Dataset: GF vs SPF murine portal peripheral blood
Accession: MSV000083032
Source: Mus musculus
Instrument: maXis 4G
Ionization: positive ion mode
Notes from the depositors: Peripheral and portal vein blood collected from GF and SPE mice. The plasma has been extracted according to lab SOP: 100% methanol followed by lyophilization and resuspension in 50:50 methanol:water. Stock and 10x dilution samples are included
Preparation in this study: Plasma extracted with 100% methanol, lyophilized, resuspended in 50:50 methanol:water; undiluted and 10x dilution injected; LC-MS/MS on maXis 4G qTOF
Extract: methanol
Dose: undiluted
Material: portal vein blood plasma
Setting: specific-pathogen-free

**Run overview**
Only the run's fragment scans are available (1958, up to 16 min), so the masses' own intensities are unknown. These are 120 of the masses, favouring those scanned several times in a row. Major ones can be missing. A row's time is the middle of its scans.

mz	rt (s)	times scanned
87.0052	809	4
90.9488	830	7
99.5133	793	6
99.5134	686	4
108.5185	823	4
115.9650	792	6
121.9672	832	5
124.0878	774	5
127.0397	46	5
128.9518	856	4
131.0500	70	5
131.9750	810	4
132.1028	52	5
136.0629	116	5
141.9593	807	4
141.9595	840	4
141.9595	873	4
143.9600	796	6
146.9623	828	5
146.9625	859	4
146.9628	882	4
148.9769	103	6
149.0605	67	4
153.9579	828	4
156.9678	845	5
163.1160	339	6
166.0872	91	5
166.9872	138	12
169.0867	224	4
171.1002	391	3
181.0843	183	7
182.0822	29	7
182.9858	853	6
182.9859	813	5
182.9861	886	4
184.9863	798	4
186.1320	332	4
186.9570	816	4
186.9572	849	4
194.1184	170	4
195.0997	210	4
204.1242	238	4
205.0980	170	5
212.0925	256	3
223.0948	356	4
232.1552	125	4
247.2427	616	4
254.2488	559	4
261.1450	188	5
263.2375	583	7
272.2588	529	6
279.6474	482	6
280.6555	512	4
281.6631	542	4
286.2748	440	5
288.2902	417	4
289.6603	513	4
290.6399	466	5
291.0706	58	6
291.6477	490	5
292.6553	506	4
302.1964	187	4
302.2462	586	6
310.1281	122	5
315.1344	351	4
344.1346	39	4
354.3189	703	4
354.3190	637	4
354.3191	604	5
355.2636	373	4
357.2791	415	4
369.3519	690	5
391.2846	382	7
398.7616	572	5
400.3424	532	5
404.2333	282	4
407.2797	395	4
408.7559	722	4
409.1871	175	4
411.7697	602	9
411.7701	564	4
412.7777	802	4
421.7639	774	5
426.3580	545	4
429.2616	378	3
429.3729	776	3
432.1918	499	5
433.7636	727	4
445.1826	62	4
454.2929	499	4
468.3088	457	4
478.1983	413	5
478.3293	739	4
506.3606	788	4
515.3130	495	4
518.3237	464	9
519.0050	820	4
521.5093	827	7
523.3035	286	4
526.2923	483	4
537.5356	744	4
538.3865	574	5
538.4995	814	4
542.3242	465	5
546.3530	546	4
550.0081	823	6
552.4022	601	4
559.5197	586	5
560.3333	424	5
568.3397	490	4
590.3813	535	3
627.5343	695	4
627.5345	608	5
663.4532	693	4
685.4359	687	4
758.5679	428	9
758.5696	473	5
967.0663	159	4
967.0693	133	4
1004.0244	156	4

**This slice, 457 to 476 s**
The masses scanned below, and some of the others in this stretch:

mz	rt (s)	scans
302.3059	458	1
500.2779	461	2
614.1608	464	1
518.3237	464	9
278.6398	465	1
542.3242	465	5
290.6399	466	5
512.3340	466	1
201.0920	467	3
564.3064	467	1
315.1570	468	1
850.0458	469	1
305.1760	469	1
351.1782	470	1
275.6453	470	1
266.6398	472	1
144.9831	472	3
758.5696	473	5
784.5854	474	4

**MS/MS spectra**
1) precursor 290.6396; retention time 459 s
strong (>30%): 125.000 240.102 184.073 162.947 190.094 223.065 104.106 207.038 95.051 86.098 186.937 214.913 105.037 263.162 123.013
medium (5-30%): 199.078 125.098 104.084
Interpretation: By mass alone: 86.098 C5H12N+.

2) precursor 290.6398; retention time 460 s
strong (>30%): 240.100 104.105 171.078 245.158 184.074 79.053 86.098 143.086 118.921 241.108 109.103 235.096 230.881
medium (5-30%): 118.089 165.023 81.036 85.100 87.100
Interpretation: By mass alone: 86.098 C5H12N+.

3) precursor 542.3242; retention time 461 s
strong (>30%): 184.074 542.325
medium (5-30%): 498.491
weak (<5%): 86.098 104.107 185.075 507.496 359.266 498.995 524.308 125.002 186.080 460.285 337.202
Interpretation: lysophosphatidylcholine; LPC 20:5; C28H48NO7P; [M+H]+. The chain is known only by its carbons and double bonds.
Peak formulas, by exact mass:
- m/z 184.074 C5H15NO4P+
- m/z 542.325 precursor

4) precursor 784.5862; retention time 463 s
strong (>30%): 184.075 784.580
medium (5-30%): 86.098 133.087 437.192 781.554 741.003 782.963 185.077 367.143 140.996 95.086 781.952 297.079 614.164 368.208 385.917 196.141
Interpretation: C44H83NO8P+; most likely C44H82NO8P as [M+H]+. No structure assigned. Class: Glycerophospholipids.
Peak formulas, by exact mass:
- m/z 95.086 C7H11+
- m/z 140.996 C2H6O5P+
- m/z 184.075 C5H15NO4P+

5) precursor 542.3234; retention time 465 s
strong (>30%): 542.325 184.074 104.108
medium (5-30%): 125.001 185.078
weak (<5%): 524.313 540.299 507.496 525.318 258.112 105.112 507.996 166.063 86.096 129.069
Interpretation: [M+H]+ of LPC 20:5, C28H48NO7P (rule-based lipid annotation).
Peak formulas, by exact mass:
- m/z 104.108 C5H14NO+
- m/z 125.001 C2H6O4P+
- m/z 184.074 C5H15NO4P+
- m/z 542.325 precursor

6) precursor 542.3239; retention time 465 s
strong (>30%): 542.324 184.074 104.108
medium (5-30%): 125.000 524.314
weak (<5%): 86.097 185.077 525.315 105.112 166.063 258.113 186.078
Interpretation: Level 3: LPC 20:5 | C28H48NO7P | [M+H]+. Double-bond position and branching are not determined.
Peak formulas, by exact mass:
- m/z 86.097 C5H12N+
- m/z 104.108 C5H14NO+
- m/z 125.000 C2H6O4P+
- m/z 184.074 C5H15NO4P+
- m/z 524.314 C28H47NO6P+ (H2O lost)
- m/z 542.324 precursor

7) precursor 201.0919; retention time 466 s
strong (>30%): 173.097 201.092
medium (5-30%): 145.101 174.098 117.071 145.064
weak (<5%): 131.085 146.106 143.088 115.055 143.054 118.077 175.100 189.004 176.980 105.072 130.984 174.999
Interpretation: Ion formula probably C13H13O2+. This scan alone may not settle the call.
Peak formulas, by exact mass:
- m/z 117.071 C9H9+ (C4H4O2 lost)
- m/z 145.101 C11H13+ (C2O2 lost)
- m/z 173.097 C12H13O+ (CO lost)
- m/z 201.092 precursor

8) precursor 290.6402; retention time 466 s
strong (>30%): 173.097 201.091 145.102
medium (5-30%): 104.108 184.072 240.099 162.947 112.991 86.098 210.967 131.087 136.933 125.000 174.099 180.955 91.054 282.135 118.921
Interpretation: Not annotated.

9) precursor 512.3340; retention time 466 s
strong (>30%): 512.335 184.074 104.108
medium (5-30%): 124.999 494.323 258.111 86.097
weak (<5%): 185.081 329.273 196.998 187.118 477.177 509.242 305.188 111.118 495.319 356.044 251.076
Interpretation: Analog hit: LPC 16:1 | [M+H]+ | delta +18.0106 | +H2O. Ion formula C24H51NO8P+. Suggests water added: a hydrated form, or a less dehydrated ion of the same compound. The link is tentative.
Peak formulas, by exact mass:
- m/z 86.097 C5H12N+
- m/z 104.108 C5H14NO+
- m/z 184.074 C5H15NO4P+
- m/z 258.111 C8H21NO6P+
- m/z 512.335 precursor

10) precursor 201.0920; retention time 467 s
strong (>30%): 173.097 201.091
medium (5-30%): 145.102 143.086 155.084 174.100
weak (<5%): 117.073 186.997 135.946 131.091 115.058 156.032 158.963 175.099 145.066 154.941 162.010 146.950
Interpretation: Ion formula probably C13H13O2+. This scan alone may not settle the call.
Peak formulas, by exact mass:
- m/z 143.086 C11H11+ (C2H2O2 lost)
- m/z 145.102 C11H13+ (C2O2 lost)
- m/z 173.097 C12H13O+ (CO lost)
- m/z 201.091 precursor

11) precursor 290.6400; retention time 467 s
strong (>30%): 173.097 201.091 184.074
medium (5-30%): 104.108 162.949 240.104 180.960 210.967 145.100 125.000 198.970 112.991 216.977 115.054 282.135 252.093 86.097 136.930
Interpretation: By mass alone: 86.097 C5H12N+.

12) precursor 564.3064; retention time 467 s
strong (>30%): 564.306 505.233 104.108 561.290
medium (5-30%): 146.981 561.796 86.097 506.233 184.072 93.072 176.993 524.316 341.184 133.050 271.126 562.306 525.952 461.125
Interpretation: Elutes with scan 3, and together they fit one molecule, C28H48NO7P, as [M+H]+ there and [M+Na]+ here. Likely the lipid LPC 20:5 (C28H48NO7P, [M+Na]+).
Peak formulas, by exact mass:
- m/z 86.097 C5H12N+
- m/z 104.108 C5H14NO+
- m/z 133.050 C5H9O4+
- m/z 176.993 C3H7NaO5P+
- m/z 505.233 C25H39NaO7P+ (C3H9N lost)
- m/z 506.233 C24H38NNaO7P+ (C4H10 lost)
- m/z 564.306 precursor

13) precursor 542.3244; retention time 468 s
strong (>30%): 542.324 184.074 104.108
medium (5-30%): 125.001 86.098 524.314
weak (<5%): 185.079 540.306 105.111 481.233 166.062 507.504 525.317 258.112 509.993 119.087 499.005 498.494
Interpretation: LPC 20:5, C28H48NO7P, [M+H]+; lysophosphatidylcholine by its class-specific fragments. Double-bond position and branching are not determined.
Peak formulas, by exact mass:
- m/z 104.108 C5H14NO+
- m/z 125.001 C2H6O4P+
- m/z 184.074 C5H15NO4P+
- m/z 524.314 C28H47NO6P+ (H2O lost)
- m/z 542.324 precursor

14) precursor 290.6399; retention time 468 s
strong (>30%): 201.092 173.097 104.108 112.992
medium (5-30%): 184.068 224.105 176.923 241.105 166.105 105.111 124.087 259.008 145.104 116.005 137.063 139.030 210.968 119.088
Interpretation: Unknown.

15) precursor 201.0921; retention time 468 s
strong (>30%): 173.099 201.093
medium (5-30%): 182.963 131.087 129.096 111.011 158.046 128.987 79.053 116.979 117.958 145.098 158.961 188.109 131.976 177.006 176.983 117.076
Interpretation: Ion formula C13H13O2+; adduct and structure open. This scan alone may not settle the call. Much of the strong signal is not assigned to this ion.

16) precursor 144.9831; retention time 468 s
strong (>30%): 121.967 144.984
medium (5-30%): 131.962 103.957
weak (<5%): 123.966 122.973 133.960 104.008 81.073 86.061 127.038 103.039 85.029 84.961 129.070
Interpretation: Ion formula probably C5H2N2NaS+. The call may need more than this one scan. Much of the strong signal is not assigned to this ion.

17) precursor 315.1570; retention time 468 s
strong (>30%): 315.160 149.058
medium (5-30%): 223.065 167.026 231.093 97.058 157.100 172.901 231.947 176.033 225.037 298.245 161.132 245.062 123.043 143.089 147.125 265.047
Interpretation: Ion formula probably C17H24NaO4+. Much of the strong signal is not assigned to this ion.

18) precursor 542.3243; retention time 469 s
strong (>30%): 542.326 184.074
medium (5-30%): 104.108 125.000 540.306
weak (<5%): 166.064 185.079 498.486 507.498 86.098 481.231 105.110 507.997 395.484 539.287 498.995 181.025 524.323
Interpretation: Lipid: LPC 20:5 (C28H48NO7P, [M+H]+).
Peak formulas, by exact mass:
- m/z 86.098 C5H12N+
- m/z 104.108 C5H14NO+
- m/z 125.000 C2H6O4P+
- m/z 166.064 C5H13NO3P+
- m/z 184.074 C5H15NO4P+
- m/z 542.326 precursor

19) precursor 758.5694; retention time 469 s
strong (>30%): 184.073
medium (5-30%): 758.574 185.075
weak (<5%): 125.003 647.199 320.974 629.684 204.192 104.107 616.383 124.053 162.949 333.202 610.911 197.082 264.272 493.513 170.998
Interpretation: phosphatidylcholine; PC 34:2; C42H80NO8P; [M+H]+. Only the total of carbons and double bonds is known.

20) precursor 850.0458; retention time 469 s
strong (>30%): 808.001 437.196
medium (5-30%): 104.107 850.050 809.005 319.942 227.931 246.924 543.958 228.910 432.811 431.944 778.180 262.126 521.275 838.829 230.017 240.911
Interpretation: Neutral losses: C3H6 to 808.001. By mass alone: 104.107 C5H14NO+. Commonly read as 104.107 (choline), though other structures fit.

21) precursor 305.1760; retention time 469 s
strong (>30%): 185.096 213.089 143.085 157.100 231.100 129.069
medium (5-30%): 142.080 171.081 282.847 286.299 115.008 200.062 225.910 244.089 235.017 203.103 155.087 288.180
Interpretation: Ion formula probably C18H25O4+.

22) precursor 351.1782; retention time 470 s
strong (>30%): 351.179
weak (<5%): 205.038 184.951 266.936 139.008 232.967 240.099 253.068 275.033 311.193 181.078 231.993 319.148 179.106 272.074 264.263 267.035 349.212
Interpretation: Ion formula probably C17H28NaO6+. Another ion of the same compound would help confirm this.

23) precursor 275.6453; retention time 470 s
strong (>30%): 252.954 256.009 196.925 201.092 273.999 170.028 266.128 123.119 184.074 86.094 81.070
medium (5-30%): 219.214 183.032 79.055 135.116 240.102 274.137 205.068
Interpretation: No annotation.

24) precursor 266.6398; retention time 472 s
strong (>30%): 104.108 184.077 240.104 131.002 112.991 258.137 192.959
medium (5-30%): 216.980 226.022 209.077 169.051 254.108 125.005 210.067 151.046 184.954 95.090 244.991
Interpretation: Unknown.

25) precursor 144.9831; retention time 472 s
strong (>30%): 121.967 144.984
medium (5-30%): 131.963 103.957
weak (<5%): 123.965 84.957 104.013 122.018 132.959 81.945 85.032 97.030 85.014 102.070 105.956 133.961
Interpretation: Likely inorganic or metal-containing ion. This scan alone may not settle the call.

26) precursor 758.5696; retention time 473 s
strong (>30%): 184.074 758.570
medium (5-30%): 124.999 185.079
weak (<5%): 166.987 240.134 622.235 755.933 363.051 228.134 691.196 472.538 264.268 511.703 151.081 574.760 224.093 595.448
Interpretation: phosphatidylcholine; PC 34:2; C42H80NO8P; [M+H]+. Only the total of carbons and double bonds is known.
Peak formulas, by exact mass:
- m/z 184.074 C5H15NO4P+
- m/z 758.570 precursor

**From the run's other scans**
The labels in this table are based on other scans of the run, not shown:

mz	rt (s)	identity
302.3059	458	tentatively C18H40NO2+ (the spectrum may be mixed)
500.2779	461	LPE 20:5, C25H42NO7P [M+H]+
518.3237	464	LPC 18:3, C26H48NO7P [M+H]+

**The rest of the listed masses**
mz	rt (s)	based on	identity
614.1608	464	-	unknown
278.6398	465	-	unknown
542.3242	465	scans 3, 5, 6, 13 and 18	LPC 20:5, C28H48NO7P [M+H]+
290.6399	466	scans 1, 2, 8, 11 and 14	unknown
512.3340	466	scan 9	C24H51NO8P+
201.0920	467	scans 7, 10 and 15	tentatively C13H13O2+
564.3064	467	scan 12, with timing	probably [M+Na]+ of the molecule that gives 542.3242 (LPC 20:5)
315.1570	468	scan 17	tentatively C17H24NaO4+ (the spectrum may be mixed)
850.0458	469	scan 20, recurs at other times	unknown (perhaps background, or a peak's tail)
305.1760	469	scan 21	tentatively C18H25O4+
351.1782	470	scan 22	tentatively C17H28NaO6+
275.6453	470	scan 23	unknown
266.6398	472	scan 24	unknown
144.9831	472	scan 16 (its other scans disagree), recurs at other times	tentatively C5H2N2NaS+ (the spectrum may be mixed) (perhaps background, or a peak's tail)
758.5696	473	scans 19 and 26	PC 34:2, C42H80NO8P [M+H]+
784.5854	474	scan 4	probably C44H82NO8P [M+H]+

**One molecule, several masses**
- At 465 s, 2 masses probably come from one molecule, LPC 20:5 (C28H48NO7P): 542.3242 [M+H]+ and 564.3064 [M+Na]+.